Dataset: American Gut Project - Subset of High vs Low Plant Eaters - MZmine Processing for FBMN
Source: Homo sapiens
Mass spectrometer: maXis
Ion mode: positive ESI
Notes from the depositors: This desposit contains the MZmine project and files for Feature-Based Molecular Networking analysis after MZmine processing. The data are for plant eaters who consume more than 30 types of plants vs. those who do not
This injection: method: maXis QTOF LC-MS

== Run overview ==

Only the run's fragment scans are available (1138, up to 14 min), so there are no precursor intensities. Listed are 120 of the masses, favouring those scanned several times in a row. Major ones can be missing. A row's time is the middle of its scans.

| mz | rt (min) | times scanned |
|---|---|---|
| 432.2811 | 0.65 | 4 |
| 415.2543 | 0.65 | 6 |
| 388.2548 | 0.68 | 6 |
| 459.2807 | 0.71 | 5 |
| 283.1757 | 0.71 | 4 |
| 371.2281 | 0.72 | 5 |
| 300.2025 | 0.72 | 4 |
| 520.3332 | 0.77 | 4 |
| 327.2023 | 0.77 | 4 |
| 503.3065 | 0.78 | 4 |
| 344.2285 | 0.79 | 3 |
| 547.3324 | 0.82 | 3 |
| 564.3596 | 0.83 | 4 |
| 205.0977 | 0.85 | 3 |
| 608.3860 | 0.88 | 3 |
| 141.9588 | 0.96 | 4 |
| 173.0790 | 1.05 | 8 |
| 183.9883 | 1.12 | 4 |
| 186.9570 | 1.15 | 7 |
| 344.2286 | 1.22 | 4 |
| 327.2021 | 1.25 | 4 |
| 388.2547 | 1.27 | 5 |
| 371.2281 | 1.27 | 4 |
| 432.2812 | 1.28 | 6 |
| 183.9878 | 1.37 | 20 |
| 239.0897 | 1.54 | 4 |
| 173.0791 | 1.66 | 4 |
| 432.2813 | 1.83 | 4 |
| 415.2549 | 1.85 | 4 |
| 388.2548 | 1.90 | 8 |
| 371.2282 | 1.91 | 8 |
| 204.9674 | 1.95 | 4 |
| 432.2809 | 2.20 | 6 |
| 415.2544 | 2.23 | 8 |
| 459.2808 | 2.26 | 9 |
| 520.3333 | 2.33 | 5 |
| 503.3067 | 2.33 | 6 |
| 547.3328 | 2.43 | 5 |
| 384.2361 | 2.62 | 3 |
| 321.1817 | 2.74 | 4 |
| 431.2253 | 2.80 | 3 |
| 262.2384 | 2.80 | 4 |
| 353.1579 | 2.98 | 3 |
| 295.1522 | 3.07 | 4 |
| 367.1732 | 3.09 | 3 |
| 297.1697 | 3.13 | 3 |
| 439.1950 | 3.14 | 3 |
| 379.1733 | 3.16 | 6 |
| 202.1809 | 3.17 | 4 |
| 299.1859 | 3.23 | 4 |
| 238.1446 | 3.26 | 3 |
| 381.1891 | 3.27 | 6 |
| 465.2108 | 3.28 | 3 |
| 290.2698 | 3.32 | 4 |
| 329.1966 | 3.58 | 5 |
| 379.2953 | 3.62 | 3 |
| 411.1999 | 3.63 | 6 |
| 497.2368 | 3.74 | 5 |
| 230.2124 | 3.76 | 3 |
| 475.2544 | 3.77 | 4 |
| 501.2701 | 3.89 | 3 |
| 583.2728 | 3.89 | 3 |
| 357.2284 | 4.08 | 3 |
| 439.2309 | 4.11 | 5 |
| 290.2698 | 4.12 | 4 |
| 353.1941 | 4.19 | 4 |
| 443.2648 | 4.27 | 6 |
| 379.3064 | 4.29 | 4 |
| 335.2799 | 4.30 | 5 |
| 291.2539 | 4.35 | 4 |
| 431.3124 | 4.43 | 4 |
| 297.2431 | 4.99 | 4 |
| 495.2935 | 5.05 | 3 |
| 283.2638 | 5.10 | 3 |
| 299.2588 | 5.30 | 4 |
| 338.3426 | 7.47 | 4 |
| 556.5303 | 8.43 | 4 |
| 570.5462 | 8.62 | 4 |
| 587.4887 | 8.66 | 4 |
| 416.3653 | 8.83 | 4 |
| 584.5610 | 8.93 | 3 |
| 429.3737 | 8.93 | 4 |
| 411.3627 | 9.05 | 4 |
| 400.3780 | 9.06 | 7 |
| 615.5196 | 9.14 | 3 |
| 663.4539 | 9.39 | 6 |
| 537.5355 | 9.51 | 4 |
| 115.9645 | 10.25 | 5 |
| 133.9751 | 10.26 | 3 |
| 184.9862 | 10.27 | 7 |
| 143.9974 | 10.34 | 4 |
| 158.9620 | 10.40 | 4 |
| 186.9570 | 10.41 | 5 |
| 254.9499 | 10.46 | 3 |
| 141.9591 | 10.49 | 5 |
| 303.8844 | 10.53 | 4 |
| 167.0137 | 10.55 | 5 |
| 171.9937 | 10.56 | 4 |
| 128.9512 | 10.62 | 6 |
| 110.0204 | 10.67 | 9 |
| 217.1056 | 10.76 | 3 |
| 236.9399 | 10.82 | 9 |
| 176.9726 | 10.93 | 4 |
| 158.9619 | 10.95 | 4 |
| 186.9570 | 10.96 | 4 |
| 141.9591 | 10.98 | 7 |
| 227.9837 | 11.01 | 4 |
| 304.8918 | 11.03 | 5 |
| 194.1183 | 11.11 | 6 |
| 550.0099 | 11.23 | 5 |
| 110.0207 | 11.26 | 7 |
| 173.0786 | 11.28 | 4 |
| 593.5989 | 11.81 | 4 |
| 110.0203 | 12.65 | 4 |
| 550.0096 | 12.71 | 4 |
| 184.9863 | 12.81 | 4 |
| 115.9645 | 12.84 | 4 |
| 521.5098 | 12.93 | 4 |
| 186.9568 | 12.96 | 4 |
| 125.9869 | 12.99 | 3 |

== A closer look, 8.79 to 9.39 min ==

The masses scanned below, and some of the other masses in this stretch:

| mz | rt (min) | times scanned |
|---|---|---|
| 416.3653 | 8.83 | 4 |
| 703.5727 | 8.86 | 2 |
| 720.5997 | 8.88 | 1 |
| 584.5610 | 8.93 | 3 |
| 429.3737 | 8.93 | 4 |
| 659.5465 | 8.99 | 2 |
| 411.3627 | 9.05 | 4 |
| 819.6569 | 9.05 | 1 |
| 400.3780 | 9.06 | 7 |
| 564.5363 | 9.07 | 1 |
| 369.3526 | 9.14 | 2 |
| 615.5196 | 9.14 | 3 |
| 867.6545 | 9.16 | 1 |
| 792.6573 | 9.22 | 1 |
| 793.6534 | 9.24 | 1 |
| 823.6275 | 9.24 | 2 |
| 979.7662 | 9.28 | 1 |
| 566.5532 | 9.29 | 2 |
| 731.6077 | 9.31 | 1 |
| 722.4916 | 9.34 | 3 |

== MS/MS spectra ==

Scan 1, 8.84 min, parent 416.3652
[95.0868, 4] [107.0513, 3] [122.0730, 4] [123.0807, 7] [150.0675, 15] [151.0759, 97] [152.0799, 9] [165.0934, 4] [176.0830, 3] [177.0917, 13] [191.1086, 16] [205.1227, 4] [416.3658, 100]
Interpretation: Ranked ion formulas (unconfirmed): C24H51NO2P+, score 0.13.

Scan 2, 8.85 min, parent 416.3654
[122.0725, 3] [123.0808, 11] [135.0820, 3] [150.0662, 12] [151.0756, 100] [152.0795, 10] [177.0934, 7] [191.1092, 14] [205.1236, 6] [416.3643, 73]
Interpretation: Ranked ion formulas (unconfirmed): C24H51NO2P+, score 0.16.

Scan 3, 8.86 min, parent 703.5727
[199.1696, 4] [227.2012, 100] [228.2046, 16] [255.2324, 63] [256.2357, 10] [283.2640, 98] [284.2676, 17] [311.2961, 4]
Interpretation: [M+H]+ of C40H78O9; probably CCCCCCCCCCCCCCCC(=O)OCCOCCOCCOCCOCCOCCOC(=O)CCCCCCCCCCC or a near isomer. (p = 0.72).
Peak assignments: 283.2640 C18H35O2+; 255.2324 C16H31O2+; 227.2012 C14H27O2+

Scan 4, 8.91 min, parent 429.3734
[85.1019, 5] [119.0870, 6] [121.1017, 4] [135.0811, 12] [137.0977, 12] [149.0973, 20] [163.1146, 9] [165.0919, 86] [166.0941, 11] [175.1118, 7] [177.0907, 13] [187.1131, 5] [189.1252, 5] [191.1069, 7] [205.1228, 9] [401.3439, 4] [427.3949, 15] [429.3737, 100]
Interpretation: The ion is C29H49O2+. (p = 0.98).
Peak assignments: 429.3737 precursor; 401.3439 C27H45O2+ loss of C2H4; 205.1228 C13H17O2+; 191.1069 C12H15O2+; 187.1131 C13H15O+; 177.0907 C11H13O2+; 175.1118 C12H15O+; 165.0919 C10H13O2+; 149.0973 C10H13O+; 135.0811 C9H11O+; 121.1017 C9H13+; 85.1019 C6H13+

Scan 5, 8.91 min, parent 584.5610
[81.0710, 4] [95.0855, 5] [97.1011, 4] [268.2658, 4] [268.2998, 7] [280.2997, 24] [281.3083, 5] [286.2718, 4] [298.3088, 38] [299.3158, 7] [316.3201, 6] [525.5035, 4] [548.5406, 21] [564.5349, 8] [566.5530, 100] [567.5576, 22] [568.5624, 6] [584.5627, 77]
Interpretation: C36H74NO4+; most likely C36H73NO4 as [M+H]+. No structure assigned. (p = 0.98). Likely class: Sphingolipids.
Peak assignments: 584.5627 precursor; 566.5530 C36H72NO3+ loss of H2O; 548.5406 C36H70NO2+ loss of 2 H2O; 316.3201 C19H42NO2+; 280.2997 C19H38N+; 268.2998 C18H38N+; 97.1011 C7H13+; 95.0855 C7H11+; 81.0710 C6H9+

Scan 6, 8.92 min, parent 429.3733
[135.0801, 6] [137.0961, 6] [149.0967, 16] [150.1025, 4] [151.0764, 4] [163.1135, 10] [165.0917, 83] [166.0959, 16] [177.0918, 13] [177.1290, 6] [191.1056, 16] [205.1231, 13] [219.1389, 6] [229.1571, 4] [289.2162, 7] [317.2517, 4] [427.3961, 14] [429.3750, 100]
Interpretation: The ion is C29H49O2+. (p = 0.99).
Peak assignments: 429.3750 precursor; 289.2162 C19H29O2+ loss of C10H20; 219.1389 C14H19O2+; 205.1231 C13H17O2+; 177.0918 C11H13O2+; 165.0917 C10H13O2+; 151.0764 C9H11O2+; 149.0967 C10H13O+; 137.0961 C9H13O+; 135.0801 C9H11O+

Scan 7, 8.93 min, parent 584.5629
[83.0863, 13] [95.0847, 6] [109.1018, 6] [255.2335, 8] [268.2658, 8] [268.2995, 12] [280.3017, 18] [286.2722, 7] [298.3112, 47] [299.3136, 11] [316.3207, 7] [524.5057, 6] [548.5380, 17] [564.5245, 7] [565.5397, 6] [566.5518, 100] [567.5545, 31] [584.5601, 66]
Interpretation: C36H74NO4+; most likely C36H73NO4 as [M+H]+. No structure assigned. (p = 0.97). Likely class: Sphingolipids.
Peak assignments: 584.5601 precursor; 566.5518 C36H72NO3+ loss of H2O; 524.5057 C33H66NO3+ loss of C3H8O; 316.3207 C19H42NO2+; 298.3112 C19H40NO+; 280.3017 C19H38N+; 268.2995 C18H38N+; 268.2658 C17H34NO+; 255.2335 C16H31O2+; 109.1018 C8H13+; 83.0863 C6H11+

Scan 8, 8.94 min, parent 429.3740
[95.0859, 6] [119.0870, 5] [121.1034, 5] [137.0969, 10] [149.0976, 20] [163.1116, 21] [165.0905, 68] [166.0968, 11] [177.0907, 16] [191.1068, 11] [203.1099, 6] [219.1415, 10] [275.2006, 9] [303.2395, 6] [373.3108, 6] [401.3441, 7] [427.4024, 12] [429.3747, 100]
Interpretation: The ion is C29H49O2+. This scan alone may not settle the call. (p = 0.97).
Peak assignments: 429.3747 precursor; 401.3441 C27H45O2+ loss of C2H4; 373.3108 C25H41O2+ loss of C4H8; 275.2006 C18H27O2+ loss of C11H22; 191.1068 C12H15O2+; 177.0907 C11H13O2+; 165.0905 C10H13O2+; 163.1116 C11H15O+; 137.0969 C9H13O+; 95.0859 C7H11+

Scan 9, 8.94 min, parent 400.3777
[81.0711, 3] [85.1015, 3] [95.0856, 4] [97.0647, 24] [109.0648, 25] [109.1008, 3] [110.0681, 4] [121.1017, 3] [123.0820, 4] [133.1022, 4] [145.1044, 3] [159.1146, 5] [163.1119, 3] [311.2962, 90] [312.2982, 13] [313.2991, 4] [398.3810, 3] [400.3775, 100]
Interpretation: Best ion formula, uncertain: C24H50NO3+. (p = 0.83).
Peak assignments: 400.3775 precursor; 311.2962 C20H39O2+ loss of C4H11NO; 133.1022 C10H13+; 109.0648 C7H9O+; 97.0647 C6H9O+; 95.0856 C7H11+

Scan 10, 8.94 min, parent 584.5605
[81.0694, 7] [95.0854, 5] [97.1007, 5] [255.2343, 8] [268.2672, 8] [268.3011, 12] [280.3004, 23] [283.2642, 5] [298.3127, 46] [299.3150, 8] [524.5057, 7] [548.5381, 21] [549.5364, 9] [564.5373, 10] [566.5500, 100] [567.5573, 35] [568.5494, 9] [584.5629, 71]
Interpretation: C36H74NO4+; most likely C36H73NO4 as [M+H]+. No structure assigned. (p = 0.97). Likely class: Sphingolipids.
Peak assignments: 584.5629 precursor; 566.5500 C36H72NO3+ loss of H2O; 524.5057 C33H66NO3+ loss of C3H8O; 298.3127 C19H40NO+; 283.2642 C18H35O2+; 280.3004 C19H38N+; 268.3011 C18H38N+; 97.1007 C7H13+; 95.0854 C7H11+; 81.0694 C6H9+

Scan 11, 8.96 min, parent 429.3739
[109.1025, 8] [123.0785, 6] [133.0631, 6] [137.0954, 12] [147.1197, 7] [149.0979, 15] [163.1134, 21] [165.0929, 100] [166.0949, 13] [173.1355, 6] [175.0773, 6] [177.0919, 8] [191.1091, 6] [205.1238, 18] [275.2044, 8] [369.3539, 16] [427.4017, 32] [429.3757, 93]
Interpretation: Best ion formula, uncertain: C29H49O2+. Some main peaks are unassigned, so the spectrum may be mixed.

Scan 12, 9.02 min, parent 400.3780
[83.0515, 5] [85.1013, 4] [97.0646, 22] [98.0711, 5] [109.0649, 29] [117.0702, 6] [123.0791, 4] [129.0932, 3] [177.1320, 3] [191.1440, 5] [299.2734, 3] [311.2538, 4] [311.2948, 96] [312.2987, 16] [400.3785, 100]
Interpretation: The ion is C24H50NO3+. (p = 0.94).
Peak assignments: 400.3785 precursor; 311.2948 C20H39O2+ loss of C4H11NO; 191.1440 C13H19O+; 117.0702 C9H9+; 109.0649 C7H9O+; 97.0646 C6H9O+; 85.1013 C6H13+

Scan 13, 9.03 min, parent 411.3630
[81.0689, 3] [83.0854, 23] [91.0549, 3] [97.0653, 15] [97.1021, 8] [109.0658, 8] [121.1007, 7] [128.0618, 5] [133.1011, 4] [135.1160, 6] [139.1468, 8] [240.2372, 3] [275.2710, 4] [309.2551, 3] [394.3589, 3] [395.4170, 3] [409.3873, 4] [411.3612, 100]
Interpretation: Best ion formula, uncertain: C29H47O+. This scan alone may not settle the call. (p = 0.89).
Peak assignments: 411.3612 precursor; 394.3589 C29H46+•; 133.1011 C10H13+; 128.0618 C10H8+•; 121.1007 C9H13+; 109.0658 C7H9O+; 97.1021 C7H13+; 97.0653 C6H9O+; 91.0549 C7H7+; 83.0854 C6H11+
Ranked candidates for C29H46O [M+H]+: 0.11 Stigmasta-4,22-dien-3-one, CCC(C=CC(C)C1CCC2C3CCC4=CC(=O)CCC4(C)C3CCC12C)C(C)C; 0.10 CCC(=CCC(C)C)C(C)C1CCC2C3CCC4=CC(=O)CCC4(C)C3CCC12C; 0.06 C=C(C)C(C)(C)CCC(C)C1CCC2C3CCC4=CC(=O)CCC4(C)C3CCC12C; 0.06 C=C(CCC(C)C1CCC2C3CCC4=CC(=O)CCC4(C)C3CCC12C)C(C)(C)C; 0.67 none of these

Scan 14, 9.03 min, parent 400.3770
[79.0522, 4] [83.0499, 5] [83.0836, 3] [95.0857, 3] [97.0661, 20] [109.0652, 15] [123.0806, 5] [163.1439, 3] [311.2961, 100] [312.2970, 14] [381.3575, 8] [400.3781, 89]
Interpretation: The ion is C24H50NO3+. This scan alone may not settle the call. (p = 0.92).
Peak assignments: 400.3781 precursor; 311.2961 C20H39O2+ loss of C4H11NO; 123.0806 C8H11O+; 109.0652 C7H9O+; 83.0499 C5H7O+

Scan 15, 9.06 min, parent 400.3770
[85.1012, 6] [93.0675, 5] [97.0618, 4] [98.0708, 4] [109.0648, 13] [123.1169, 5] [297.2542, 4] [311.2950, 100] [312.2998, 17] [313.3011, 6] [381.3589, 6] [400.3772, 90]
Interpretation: The ion is C24H50NO3+. This scan alone may not settle the call. (p = 0.92).
Peak assignments: 400.3772 precursor; 311.2950 C20H39O2+ loss of C4H11NO; 123.1169 C9H15+; 109.0648 C7H9O+; 85.1012 C6H13+

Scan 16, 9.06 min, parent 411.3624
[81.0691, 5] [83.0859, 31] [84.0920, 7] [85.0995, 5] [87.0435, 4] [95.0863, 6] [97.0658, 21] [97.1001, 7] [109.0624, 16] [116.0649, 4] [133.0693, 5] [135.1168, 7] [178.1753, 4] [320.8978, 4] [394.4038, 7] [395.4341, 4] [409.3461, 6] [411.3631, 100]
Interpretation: Best ion formula, uncertain: C29H47O+.

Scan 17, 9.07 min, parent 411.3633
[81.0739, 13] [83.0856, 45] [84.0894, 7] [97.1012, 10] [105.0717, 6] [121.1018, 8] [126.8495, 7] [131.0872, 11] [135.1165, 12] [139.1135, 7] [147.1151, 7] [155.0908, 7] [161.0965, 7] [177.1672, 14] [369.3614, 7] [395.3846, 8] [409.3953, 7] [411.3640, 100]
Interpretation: Best ion formula, uncertain: C29H47O+. This scan alone may not settle the call.

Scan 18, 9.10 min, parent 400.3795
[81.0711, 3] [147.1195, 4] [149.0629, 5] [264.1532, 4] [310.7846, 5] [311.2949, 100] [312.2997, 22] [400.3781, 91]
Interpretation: The ion is C24H50NO3+. This scan alone may not settle the call. (p = 0.91).
Peak assignments: 400.3781 precursor; 311.2949 C20H39O2+ loss of C4H11NO

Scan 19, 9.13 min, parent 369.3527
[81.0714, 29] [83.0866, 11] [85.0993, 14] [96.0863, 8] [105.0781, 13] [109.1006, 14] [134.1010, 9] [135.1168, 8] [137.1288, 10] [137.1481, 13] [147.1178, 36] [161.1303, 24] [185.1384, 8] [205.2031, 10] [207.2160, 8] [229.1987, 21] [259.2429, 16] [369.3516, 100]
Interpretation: Best ion formula, uncertain: C27H45+.

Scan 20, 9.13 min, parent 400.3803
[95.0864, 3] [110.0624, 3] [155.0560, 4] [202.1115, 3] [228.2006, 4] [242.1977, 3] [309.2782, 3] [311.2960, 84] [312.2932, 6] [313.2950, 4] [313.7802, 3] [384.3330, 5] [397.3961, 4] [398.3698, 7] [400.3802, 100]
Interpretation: Best ion formula, uncertain: C24H50NO3+. This scan alone may not settle the call. (p = 0.88).
Peak assignments: 400.3802 precursor; 311.2960 C20H39O2+ loss of C4H11NO

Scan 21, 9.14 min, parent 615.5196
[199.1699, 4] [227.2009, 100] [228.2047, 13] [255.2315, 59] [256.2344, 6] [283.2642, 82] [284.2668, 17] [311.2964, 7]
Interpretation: Best ion formula, uncertain: C36H71O7+. (p = 0.60).
Peak assignments: 311.2964 C20H39O2+; 283.2642 C18H35O2+; 255.2315 C16H31O2+; 227.2009 C14H27O2+; 199.1699 C12H23O2+
Ranked candidates for C36H70O7 [M+H]+: 0.43 CCCCCCCCCCCCCCCC(=O)OCCOCCOCCOCCOC(=O)CCCCCCCCCCC; 0.57 none of these

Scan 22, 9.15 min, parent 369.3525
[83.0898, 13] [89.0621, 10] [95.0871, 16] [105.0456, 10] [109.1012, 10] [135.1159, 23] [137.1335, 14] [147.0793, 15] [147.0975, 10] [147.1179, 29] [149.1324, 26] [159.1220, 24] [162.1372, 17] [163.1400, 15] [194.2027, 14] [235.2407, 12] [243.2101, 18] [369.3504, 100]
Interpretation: Best ion formula, uncertain: C27H45+.

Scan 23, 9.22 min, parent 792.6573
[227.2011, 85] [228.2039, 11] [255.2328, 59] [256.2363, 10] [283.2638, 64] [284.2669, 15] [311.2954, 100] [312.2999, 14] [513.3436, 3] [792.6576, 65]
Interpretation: Tentatively CCCCCCCCCCCCCCCCCC(=O)OCCOCCOCCOCCOCCOCCOCCOC(=O)CCCCCCCCCCC or a related isomer (C44H86O10, [M+NH4]+). (p = 0.58). Likely class: Glycerolipids.
Peak assignments: 792.6576 precursor; 311.2954 C20H39O2+; 283.2638 C18H35O2+; 255.2328 C16H31O2+; 227.2011 C14H27O2+

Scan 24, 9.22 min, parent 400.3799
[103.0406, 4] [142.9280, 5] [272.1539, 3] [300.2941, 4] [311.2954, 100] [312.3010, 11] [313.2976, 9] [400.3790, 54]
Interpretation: Ranked ion formulas (unconfirmed): C24H50NO3+, score 0.13.

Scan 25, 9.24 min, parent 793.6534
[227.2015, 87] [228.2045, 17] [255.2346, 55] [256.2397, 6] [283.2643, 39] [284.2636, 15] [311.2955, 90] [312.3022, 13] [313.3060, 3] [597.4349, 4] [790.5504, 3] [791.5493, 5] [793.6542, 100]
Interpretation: Best ion formula, uncertain: C44H90NO10+. The selected precursor is its M+1 isotope peak. (p = 0.66)

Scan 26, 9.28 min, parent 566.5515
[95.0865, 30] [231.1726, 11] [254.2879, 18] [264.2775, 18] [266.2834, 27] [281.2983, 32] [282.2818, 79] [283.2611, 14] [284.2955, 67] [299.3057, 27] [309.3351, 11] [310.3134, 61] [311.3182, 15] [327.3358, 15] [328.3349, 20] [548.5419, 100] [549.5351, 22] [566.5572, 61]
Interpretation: Mass differences fit H2O to 548.5419. Low-mass fragments fit 95.0865 C7H11+.

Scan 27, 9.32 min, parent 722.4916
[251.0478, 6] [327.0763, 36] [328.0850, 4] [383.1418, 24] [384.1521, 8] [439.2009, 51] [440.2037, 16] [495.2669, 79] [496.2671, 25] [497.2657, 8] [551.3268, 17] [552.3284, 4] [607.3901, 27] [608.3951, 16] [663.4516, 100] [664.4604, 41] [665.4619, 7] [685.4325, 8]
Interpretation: Best ion formula, uncertain: C44H69NO5P+. (p = 0.58).
Peak assignments: 664.4604 C42H65O4P+•; 663.4516 C42H64O4P+ loss of C2H5NO; 607.3901 C38H56O4P+ loss of C6H13NO; 551.3268 C34H48O4P+ loss of C10H21NO; 495.2669 C30H40O4P+; 251.0478 C12H12O4P+

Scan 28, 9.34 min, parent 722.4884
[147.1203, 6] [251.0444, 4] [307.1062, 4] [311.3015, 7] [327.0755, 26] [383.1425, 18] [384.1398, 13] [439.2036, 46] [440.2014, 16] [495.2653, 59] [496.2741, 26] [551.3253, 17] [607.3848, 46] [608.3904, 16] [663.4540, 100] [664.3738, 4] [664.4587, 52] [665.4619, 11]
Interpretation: Best ion formula, uncertain: C44H69NO5P+. (p = 0.58).
Peak assignments: 663.4540 C42H64O4P+ loss of C2H5NO; 496.2741 C30H41O4P+•; 495.2653 C30H40O4P+; 440.2014 C25H31NO4P+; 439.2036 C26H32O4P+

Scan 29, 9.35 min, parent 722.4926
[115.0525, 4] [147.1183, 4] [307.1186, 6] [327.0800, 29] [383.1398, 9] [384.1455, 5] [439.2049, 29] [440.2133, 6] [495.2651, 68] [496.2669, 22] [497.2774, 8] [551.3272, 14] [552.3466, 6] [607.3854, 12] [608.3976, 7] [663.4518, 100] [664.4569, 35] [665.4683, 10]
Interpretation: Best ion formula, uncertain: C44H69NO5P+. (p = 0.58).
Peak assignments: 665.4683 C42H66O4P+ loss of C2H3NO; 663.4518 C42H64O4P+ loss of C2H5NO; 551.3272 C34H48O4P+ loss of C10H21NO; 495.2651 C30H40O4P+; 439.2049 C26H32O4P+; 383.1398 C22H24O4P+

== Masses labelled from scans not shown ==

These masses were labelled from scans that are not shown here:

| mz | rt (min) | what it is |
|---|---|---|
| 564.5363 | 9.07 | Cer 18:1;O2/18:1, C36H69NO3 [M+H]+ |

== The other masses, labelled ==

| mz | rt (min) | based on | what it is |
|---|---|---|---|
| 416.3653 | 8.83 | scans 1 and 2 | unassigned |
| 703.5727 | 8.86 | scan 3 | likely CCCCCCCCCCCCCCCC(=O)OCCOCCOCCOCCOCCOCCOC(=O)CCCCCCCCCCC or an isomer, C40H78O9 [M+H]+, usually a lab contaminant |
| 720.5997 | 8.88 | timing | probably [M+NH4]+ of the molecule that gives 703.5727 (C40H78O9), usually a lab contaminant |
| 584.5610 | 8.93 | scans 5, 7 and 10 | probably C36H73NO4 [M+H]+ |
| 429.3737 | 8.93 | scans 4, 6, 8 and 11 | C29H49O2+ |
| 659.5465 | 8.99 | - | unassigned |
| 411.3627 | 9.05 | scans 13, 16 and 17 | tentatively C29H47O+ |
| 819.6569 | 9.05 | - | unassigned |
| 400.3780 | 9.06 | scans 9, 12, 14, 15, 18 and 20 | tentatively C24H50NO3+ |
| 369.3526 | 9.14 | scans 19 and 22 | tentatively C27H45+ |
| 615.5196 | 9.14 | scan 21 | tentatively C36H71O7+ |
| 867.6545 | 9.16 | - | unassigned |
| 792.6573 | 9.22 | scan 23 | tentatively CCCCCCCCCCCCCCCCCC(=O)OCCOCCOCCOCCOCCOCCOCCOC(=O)CCCCCCCCCCC or an isomer, C44H86O10 [M+NH4]+, usually a lab contaminant |
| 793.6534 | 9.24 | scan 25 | perhaps an isotope peak of C44H90NO10+ |
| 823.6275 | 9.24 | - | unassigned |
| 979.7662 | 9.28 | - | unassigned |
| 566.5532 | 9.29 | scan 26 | unassigned |
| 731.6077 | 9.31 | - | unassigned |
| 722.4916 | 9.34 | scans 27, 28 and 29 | tentatively C44H69NO5P+ |

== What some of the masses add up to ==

- At 8.86 min, 2 masses probably come from one molecule, likely CCCCCCCCCCCCCCCC(=O)OCCOCCOCCOCCOCCOCCOC(=O)CCCCCCCCCCC or an isomer (C40H78O9), usually a lab contaminant: 703.5727 [M+H]+ and 720.5997 [M+NH4]+.